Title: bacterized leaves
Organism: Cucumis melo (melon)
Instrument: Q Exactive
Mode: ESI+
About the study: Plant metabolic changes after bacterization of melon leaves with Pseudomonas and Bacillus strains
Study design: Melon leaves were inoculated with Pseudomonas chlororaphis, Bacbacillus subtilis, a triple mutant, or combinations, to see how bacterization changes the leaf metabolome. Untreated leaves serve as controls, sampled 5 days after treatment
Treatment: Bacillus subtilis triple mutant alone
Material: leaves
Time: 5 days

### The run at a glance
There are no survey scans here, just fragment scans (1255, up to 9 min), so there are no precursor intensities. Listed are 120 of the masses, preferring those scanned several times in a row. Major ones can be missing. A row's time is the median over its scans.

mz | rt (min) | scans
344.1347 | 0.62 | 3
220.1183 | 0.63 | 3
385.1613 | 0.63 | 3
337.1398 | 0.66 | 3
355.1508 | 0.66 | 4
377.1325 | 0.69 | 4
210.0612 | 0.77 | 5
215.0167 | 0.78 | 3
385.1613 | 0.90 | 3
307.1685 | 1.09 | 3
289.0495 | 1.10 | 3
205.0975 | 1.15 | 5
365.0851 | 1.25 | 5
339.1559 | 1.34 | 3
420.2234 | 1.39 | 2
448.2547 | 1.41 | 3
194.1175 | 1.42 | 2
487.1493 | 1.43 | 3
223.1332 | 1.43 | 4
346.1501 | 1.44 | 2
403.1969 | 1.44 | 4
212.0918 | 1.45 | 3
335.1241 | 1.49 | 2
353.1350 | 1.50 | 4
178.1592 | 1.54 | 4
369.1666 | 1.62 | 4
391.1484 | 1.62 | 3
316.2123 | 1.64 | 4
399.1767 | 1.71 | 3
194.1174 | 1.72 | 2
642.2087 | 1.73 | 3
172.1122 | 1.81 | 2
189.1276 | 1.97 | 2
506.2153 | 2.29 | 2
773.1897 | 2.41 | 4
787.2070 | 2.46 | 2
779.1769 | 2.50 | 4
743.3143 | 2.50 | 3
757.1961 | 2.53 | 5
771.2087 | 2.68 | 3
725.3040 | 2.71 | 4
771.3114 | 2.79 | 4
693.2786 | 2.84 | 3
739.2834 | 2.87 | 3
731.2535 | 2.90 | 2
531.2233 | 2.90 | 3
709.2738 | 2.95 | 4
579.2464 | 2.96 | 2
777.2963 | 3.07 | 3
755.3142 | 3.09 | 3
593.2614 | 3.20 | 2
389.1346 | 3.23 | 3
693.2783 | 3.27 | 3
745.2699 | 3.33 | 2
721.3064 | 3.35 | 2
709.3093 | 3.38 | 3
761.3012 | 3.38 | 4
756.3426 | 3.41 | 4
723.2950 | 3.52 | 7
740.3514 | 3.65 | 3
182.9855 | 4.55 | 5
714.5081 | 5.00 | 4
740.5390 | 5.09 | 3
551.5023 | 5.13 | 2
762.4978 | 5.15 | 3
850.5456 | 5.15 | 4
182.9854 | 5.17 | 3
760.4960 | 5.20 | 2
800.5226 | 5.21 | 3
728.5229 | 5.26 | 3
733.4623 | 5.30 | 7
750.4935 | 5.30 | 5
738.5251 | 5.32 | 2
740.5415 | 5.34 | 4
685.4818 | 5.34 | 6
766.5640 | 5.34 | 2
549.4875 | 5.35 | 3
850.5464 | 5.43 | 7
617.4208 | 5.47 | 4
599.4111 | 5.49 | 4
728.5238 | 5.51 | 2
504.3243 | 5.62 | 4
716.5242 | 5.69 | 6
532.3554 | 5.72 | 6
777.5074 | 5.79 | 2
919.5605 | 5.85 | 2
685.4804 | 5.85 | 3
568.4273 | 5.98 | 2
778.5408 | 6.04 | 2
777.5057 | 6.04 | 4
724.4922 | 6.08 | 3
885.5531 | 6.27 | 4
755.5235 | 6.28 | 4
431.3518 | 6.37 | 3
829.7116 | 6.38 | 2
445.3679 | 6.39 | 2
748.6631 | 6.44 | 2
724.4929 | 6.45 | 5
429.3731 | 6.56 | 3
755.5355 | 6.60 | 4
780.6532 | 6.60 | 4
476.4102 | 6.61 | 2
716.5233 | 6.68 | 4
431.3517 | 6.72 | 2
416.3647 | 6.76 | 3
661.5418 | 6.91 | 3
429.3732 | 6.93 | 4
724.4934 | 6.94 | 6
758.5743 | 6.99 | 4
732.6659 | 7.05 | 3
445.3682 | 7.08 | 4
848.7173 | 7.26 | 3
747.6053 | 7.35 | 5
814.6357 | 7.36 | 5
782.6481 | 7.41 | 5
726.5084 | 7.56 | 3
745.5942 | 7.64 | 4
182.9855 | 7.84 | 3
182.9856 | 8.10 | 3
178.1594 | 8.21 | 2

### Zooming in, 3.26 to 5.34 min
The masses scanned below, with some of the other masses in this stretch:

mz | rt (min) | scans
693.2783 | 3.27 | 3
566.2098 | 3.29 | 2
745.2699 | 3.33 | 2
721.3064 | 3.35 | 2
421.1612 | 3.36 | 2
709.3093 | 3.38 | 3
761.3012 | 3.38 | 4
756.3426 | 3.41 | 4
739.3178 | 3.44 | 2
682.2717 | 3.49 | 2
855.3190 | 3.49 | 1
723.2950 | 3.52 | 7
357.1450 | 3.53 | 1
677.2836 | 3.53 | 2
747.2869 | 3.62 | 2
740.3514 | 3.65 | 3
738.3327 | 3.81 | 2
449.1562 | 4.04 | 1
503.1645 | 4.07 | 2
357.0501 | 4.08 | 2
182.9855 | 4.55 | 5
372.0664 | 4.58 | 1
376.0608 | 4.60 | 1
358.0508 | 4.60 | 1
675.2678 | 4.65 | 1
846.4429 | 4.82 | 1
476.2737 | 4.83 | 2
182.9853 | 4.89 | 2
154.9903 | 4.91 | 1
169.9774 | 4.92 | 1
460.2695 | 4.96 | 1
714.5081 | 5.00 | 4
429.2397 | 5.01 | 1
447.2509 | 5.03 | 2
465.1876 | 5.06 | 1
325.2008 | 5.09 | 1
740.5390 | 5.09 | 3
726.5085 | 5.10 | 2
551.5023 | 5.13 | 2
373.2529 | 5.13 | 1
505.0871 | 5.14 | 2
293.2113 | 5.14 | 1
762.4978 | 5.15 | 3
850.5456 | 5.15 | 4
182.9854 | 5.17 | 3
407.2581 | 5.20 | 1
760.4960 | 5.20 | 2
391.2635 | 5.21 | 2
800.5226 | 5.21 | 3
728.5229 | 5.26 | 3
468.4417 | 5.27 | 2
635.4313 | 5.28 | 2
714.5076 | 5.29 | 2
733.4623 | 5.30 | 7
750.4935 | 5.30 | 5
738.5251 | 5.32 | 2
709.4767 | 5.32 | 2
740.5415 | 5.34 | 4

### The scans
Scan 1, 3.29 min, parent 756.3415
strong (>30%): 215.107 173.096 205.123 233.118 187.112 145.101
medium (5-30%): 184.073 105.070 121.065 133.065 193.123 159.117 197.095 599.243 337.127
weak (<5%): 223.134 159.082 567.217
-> Tentative composition C36H54NO16+.
Peaks:
233.118 C14H17O3+
215.107 C14H15O2+
205.123 C13H17O2+
197.095 C14H13O+
193.123 C12H17O2+
187.112 C13H15O+
173.096 C12H13O+
159.117 C12H15+
145.101 C11H13+
133.065 C9H9O+
121.065 C8H9O+
105.070 C8H9+

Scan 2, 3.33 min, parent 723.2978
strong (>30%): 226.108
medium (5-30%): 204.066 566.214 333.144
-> Tentative formulas, best first: C34H47N2O15+ 0.26. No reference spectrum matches.

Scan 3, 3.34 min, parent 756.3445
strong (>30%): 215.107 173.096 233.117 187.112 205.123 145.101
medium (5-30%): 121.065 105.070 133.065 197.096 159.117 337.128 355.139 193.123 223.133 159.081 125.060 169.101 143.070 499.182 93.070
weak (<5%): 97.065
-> Tentative composition C36H54NO16+.
Peaks:
499.182 C23H31O12+
355.139 C17H23O8+
337.128 C17H21O7+
233.117 C14H17O3+
223.133 C13H19O3+
215.107 C14H15O2+
205.123 C13H17O2+
197.096 C14H13O+
193.123 C12H17O2+
187.112 C13H15O+
173.096 C12H13O+
169.101 C13H13+
159.117 C12H15+
159.081 C11H11O+
145.101 C11H13+
143.070 C7H11O3+
133.065 C9H9O+
125.060 C7H9O2+
121.065 C8H9O+
105.070 C8H9+
97.065 C6H9O+
93.070 C7H9+

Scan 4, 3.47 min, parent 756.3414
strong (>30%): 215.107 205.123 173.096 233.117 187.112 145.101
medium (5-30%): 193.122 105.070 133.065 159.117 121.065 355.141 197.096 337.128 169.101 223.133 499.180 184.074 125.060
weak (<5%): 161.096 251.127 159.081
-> Tentative composition C36H54NO16+.
Peaks:
499.180 C23H31O12+
355.141 C20H21NO5+•
337.128 C17H21O7+
251.127 C14H19O4+
233.117 C14H17O3+
223.133 C13H19O3+
215.107 C14H15O2+
205.123 C13H17O2+
197.096 C14H13O+
193.122 C12H17O2+
187.112 C13H15O+
173.096 C12H13O+
169.101 C13H13+
161.096 C11H13O+
159.117 C12H15+
159.081 C11H11O+
145.101 C11H13+
133.065 C9H9O+
125.060 C7H9O2+
121.065 C8H9O+
105.070 C8H9+

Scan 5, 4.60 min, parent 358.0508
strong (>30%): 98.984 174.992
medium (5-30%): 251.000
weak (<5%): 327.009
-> Tentative composition C10H24Cl3NO4P+.
Peaks:
327.009 C9H19Cl3O4P+ loss of CH5N
Ranked candidates for C10H20Cl3O4P [M+NH4]+:
CC(CCl)OP(=O)(OC(C)CCl)OC(C)CCCl (in silico), p=0.06
O=P(OCCCCl)(OCCCCl)OCCCCCl (in silico), p=0.05
CCC(Cl)COP(=O)(OCC(C)Cl)OCC(C)Cl (in silico), p=0.05
something else, p=0.84

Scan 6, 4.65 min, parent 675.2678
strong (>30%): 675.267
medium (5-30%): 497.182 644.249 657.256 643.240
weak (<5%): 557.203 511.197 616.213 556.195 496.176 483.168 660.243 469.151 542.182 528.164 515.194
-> Neutral losses: H2O to 657.256. Tentative formulas, best first: C32H40FN4O11+ 0.60; C38H40N2NaO8+ 0.36. The first would be C32H39FN4O11 as [M+H]+. Assuming C32H40FN4O11+: fragment formulas: 657.256 C32H38FN4O10+, 643.240 C31H36FN4O10+, 556.195 C24H31FN3O11+. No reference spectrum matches.

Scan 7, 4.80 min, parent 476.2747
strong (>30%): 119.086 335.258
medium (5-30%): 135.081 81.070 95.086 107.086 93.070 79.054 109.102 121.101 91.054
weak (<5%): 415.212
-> By mass alone: 135.081 C9H11O+, 121.101 C9H13+, 119.086 C9H11+, 109.102 C8H13+, 107.086 C8H11+, 95.086 C7H11+, 93.070 C7H9+, 91.054 C7H7+, 81.070 C6H9+, 79.054 C6H7+. Tentative formulas, best first: C21H44NNaO7P+ 0.18. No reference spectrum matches.

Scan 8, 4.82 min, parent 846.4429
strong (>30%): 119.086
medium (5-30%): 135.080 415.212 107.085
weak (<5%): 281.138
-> By mass alone: 135.080 C9H11O+, 119.086 C9H11+, 107.085 C8H11+. No confident formula. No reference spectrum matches.

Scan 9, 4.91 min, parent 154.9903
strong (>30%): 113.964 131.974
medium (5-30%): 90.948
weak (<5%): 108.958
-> Likely inorganic or metal-containing ion.

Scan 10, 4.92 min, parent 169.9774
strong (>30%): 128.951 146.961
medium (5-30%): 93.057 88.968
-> Likely inorganic or metal-containing ion.

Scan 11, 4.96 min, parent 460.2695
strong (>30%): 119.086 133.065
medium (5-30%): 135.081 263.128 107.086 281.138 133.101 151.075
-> Tentative composition C26H38NO6+. A better scan would help confirm this.
Peaks:
281.138 C15H21O5+ loss of C11H17NO
263.128 C15H19O4+ loss of C11H19NO2
151.075 C9H11O2+
135.081 C9H11O+
133.101 C10H13+
133.065 C9H9O+
119.086 C9H11+
107.086 C8H11+

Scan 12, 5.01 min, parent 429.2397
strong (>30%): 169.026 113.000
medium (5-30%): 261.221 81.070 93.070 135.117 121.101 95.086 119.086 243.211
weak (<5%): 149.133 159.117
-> Tentative composition C22H38O6P+. Another ion of the same compound would help confirm this.
Peaks:
261.221 C18H29O+ loss of C4H9O5P
243.211 C18H27+ loss of C4H11O6P
169.026 C4H10O5P+
159.117 C12H15+
149.133 C11H17+
135.117 C10H15+
121.101 C9H13+
119.086 C9H11+
113.000 CH6O4P+
95.086 C7H11+
93.070 C7H9+
81.070 C6H9+

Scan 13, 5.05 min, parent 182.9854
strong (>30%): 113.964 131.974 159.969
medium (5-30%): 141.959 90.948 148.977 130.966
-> Likely inorganic or metal-containing ion.

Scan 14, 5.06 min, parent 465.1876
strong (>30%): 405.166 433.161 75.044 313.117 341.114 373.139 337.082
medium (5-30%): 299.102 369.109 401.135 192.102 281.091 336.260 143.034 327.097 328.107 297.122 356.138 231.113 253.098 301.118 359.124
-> Tentative composition C22H29N2O9+.
Peaks:
433.161 C21H25N2O8+ loss of CH4O
405.166 C20H25N2O7+ loss of C2H4O2
401.135 C20H21N2O7+
373.139 C19H21N2O6+ loss of C3H8O3
369.109 C19H17N2O6+
359.124 C18H19N2O6+ loss of C4H10O3
356.138 C19H20N2O5+•
328.107 C17H16N2O5+•
313.117 C17H17N2O4+ loss of C5H12O5
301.118 C16H17N2O4+ loss of C6H12O5
299.102 C16H15N2O4+ loss of C6H14O5
253.098 C15H13N2O2+
231.113 C13H15N2O2+
192.102 C11H14NO2+
143.034 C6H7O4+
75.044 C3H7O2+

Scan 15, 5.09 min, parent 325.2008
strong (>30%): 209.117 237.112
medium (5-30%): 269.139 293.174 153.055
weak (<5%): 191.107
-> Likely formula C18H28O5 ([M+H]+, ion C18H29O5+).
Peaks:
293.174 C17H25O4+ loss of CH4O
269.139 C14H21O5+ loss of C4H8
237.112 C13H17O4+ loss of C5H12O
209.117 C12H17O3+ loss of C6H12O2
191.107 C12H15O2+ loss of C6H14O3
153.055 C8H9O3+ loss of C10H20O2

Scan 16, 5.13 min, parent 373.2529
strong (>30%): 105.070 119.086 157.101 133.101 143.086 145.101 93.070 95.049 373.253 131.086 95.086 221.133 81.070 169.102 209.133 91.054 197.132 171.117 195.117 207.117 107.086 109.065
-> Tentative composition C27H33O+. Another ion of the same compound would help confirm this.
Peaks:
373.253 C27H33O+ precursor
221.133 C17H17+ loss of C10H16O
209.133 C16H17+ loss of C11H16O
207.117 C16H15+ loss of C11H18O
197.132 C15H17+ loss of C12H16O
195.117 C15H15+ loss of C12H18O
171.117 C13H15+
169.102 C13H13+
157.101 C12H13+
145.101 C11H13+
143.086 C11H11+
133.101 C10H13+
131.086 C10H11+
119.086 C9H11+
109.065 C7H9O+
107.086 C8H11+
105.070 C8H9+
95.086 C7H11+
95.049 C6H7O+
93.070 C7H9+
91.054 C7H7+
81.070 C6H9+

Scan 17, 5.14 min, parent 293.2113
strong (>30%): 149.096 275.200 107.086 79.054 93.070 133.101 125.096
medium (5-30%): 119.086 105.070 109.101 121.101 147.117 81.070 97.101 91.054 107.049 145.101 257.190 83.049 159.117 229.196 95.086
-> A weak lead: FA 18:4;O, C18H28O3, [M+H]+.
Peaks:
275.200 C18H27O2+ loss of H2O
257.190 C18H25O+ loss of 2 H2O
229.196 C17H25+ loss of CH2O2 + H2O
159.117 C12H15+ loss of C6H14O3
149.096 C10H13O+ loss of C8H16O2
147.117 C11H15+ loss of C7H14O3
145.101 C11H13+ loss of C7H16O3
133.101 C10H13+ loss of C8H16O3
125.096 C8H13O+ loss of C10H16O2
121.101 C9H13+ loss of C9H16O3
119.086 C9H11+ loss of C9H18O3
109.101 C8H13+ loss of C10H16O3
107.086 C8H11+ loss of C10H18O3
107.049 C7H7O+ loss of C11H22O2
105.070 C8H9+ loss of C10H20O3
97.101 C7H13+ loss of C11H16O3
95.086 C7H11+ loss of C11H18O3
93.070 C7H9+
91.054 C7H7+
83.049 C5H7O+
81.070 C6H9+
79.054 C6H7+

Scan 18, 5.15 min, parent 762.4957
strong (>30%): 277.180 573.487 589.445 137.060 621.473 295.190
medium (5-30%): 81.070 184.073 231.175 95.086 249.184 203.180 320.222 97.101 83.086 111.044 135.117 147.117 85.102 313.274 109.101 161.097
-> By mass alone: 147.117 C11H15+, 135.117 C10H15+, 111.044 C6H7O2+, 109.101 C8H13+, 97.101 C7H13+, 95.086 C7H11+, 85.102 C6H13+, 83.086 C6H11+, 81.070 C6H9+. No confident formula. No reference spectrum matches.

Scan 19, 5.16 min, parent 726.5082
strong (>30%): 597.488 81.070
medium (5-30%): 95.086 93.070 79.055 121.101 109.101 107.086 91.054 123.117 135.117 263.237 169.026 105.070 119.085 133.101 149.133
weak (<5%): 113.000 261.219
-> [M+NH4]+ of C40H69O8P; a weak lead is CCC=CCC=CCC=CCCCCCCCC(=O)OC(COC(=O)CCCCCCCC=CCC=CCCCCC)COP(=O)(O)OC or something close to it.
Peaks:
597.488 C39H65O4+
263.237 C18H31O+
169.026 C4H10O5P+
149.133 C11H17+
135.117 C10H15+
133.101 C10H13+
123.117 C9H15+
121.101 C9H13+
119.085 C9H11+
113.000 CH6O4P+
109.101 C8H13+
107.086 C8H11+
105.070 C8H9+
95.086 C7H11+
93.070 C7H9+
91.054 C7H7+
81.070 C6H9+
79.055 C6H7+

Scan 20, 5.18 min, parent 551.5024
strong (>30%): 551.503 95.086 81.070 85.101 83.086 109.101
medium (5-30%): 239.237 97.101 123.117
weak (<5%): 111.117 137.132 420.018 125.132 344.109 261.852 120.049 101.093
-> Tentative composition C35H67O4+.
Peaks:
551.503 C35H67O4+ precursor
239.237 C16H31O+
137.132 C10H17+
125.132 C9H17+
123.117 C9H15+
111.117 C8H15+
109.101 C8H13+
97.101 C7H13+
95.086 C7H11+
85.101 C6H13+
83.086 C6H11+
81.070 C6H9+

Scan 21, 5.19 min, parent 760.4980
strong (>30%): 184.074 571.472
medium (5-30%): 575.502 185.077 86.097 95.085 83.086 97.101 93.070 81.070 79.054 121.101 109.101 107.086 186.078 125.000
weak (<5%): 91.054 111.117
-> By mass alone: 121.101 C9H13+, 109.101 C8H13+, 107.086 C8H11+, 97.101 C7H13+, 95.085 C7H11+, 93.070 C7H9+, 86.097 C5H12N+, 83.086 C6H11+, 81.070 C6H9+, 79.054 C6H7+. No confident formula. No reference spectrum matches.

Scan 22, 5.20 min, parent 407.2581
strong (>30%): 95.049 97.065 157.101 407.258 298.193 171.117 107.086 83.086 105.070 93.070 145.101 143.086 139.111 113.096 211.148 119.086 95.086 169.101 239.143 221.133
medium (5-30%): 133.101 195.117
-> Tentative composition C27H35O3+.
Peaks:
407.258 C27H35O3+ precursor
298.193 C20H26O2+•
239.143 C17H19O+ loss of C10H16O2
221.133 C17H17+ loss of C10H18O3
211.148 C16H19+ loss of C11H16O3
195.117 C15H15+
171.117 C13H15+
169.101 C13H13+
157.101 C12H13+
145.101 C11H13+
143.086 C11H11+
139.111 C9H15O+
133.101 C10H13+
119.086 C9H11+
113.096 C7H13O+
107.086 C8H11+
105.070 C8H9+
97.065 C6H9O+
95.086 C7H11+
95.049 C6H7O+
93.070 C7H9+
83.086 C6H11+

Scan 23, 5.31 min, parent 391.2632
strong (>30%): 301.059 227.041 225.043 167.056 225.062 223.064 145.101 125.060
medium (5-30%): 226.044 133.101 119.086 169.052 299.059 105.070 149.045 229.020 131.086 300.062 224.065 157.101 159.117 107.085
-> Tentative composition C27H35O2+. A better scan would help confirm this. Some main peaks are unassigned, so the spectrum may be mixed.

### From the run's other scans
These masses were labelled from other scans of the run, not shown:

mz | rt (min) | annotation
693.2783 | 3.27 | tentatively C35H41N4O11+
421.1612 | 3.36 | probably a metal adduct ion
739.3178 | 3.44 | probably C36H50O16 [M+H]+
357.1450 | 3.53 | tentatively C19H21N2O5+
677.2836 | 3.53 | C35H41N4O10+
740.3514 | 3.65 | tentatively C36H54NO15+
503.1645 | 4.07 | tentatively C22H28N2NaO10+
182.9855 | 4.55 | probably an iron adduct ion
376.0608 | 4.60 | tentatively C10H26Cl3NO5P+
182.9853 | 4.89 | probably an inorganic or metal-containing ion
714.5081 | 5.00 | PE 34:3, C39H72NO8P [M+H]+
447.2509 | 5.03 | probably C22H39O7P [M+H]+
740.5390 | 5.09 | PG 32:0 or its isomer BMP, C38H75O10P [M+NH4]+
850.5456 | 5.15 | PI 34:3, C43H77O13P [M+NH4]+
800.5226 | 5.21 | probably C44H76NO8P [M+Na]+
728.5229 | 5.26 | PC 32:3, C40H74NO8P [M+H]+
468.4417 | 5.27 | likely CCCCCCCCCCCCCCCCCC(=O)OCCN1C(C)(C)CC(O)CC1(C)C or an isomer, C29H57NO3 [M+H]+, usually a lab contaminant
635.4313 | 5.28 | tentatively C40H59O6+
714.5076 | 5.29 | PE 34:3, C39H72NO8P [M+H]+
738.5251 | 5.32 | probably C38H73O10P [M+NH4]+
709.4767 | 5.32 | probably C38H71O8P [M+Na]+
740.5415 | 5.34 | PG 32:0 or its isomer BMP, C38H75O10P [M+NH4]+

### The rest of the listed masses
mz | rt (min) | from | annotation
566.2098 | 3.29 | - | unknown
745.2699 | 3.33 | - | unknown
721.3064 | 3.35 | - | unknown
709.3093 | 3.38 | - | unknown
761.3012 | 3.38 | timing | probably [M+Na]+ of the molecule that gives 739.3178 (C36H50O16)
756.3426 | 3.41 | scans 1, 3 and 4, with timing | probably [M+NH4]+ of the molecule that gives 739.3178 (C36H50O16)
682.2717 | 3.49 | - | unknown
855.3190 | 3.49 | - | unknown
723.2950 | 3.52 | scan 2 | unknown
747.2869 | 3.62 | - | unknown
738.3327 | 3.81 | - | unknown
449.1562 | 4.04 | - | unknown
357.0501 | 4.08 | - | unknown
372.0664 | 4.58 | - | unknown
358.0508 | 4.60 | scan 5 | tentatively C10H24Cl3NO4P+
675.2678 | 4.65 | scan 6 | unknown
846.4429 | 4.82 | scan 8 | unknown
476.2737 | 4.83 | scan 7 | unknown
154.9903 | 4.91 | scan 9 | probably an inorganic or metal-containing ion
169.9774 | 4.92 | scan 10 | probably an inorganic or metal-containing ion
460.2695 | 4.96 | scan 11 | tentatively C26H38NO6+
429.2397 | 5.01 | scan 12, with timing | probably [M+H-H2O]+ of the molecule that gives 447.2509 (C22H39O7P)
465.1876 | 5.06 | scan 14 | tentatively C22H29N2O9+
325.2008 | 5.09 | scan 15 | probably C18H28O5 [M+H]+
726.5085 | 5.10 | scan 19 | tentatively CCC=CCC=CCC=CCCCCCCCC(=O)OC(COC(=O)CCCCCCCC=CCC=CCCCCC)COP(=O)(O)OC or an isomer, C40H69O8P [M+NH4]+
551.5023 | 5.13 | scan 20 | tentatively C35H67O4+
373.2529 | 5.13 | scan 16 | tentatively C27H33O+
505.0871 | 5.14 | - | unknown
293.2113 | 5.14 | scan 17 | tentatively FA 18:4;O, C18H28O3 [M+H]+
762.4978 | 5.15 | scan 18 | unknown
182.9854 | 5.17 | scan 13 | probably an inorganic or metal-containing ion
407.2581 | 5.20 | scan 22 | tentatively C27H35O3+
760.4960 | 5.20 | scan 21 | unknown
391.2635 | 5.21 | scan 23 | tentatively C27H35O2+ (the spectrum may be mixed)
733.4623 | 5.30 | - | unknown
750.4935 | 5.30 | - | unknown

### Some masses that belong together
- At 3.44 min, 3 masses probably come from one molecule, C36H50O16: 739.3178 [M+H]+, 761.3012 [M+Na]+ and 756.3426 [M+NH4]+.
- At 5.03 min, 2 masses probably come from one molecule, C22H39O7P: 447.2509 [M+H]+ and 429.2397 [M+H-H2O]+.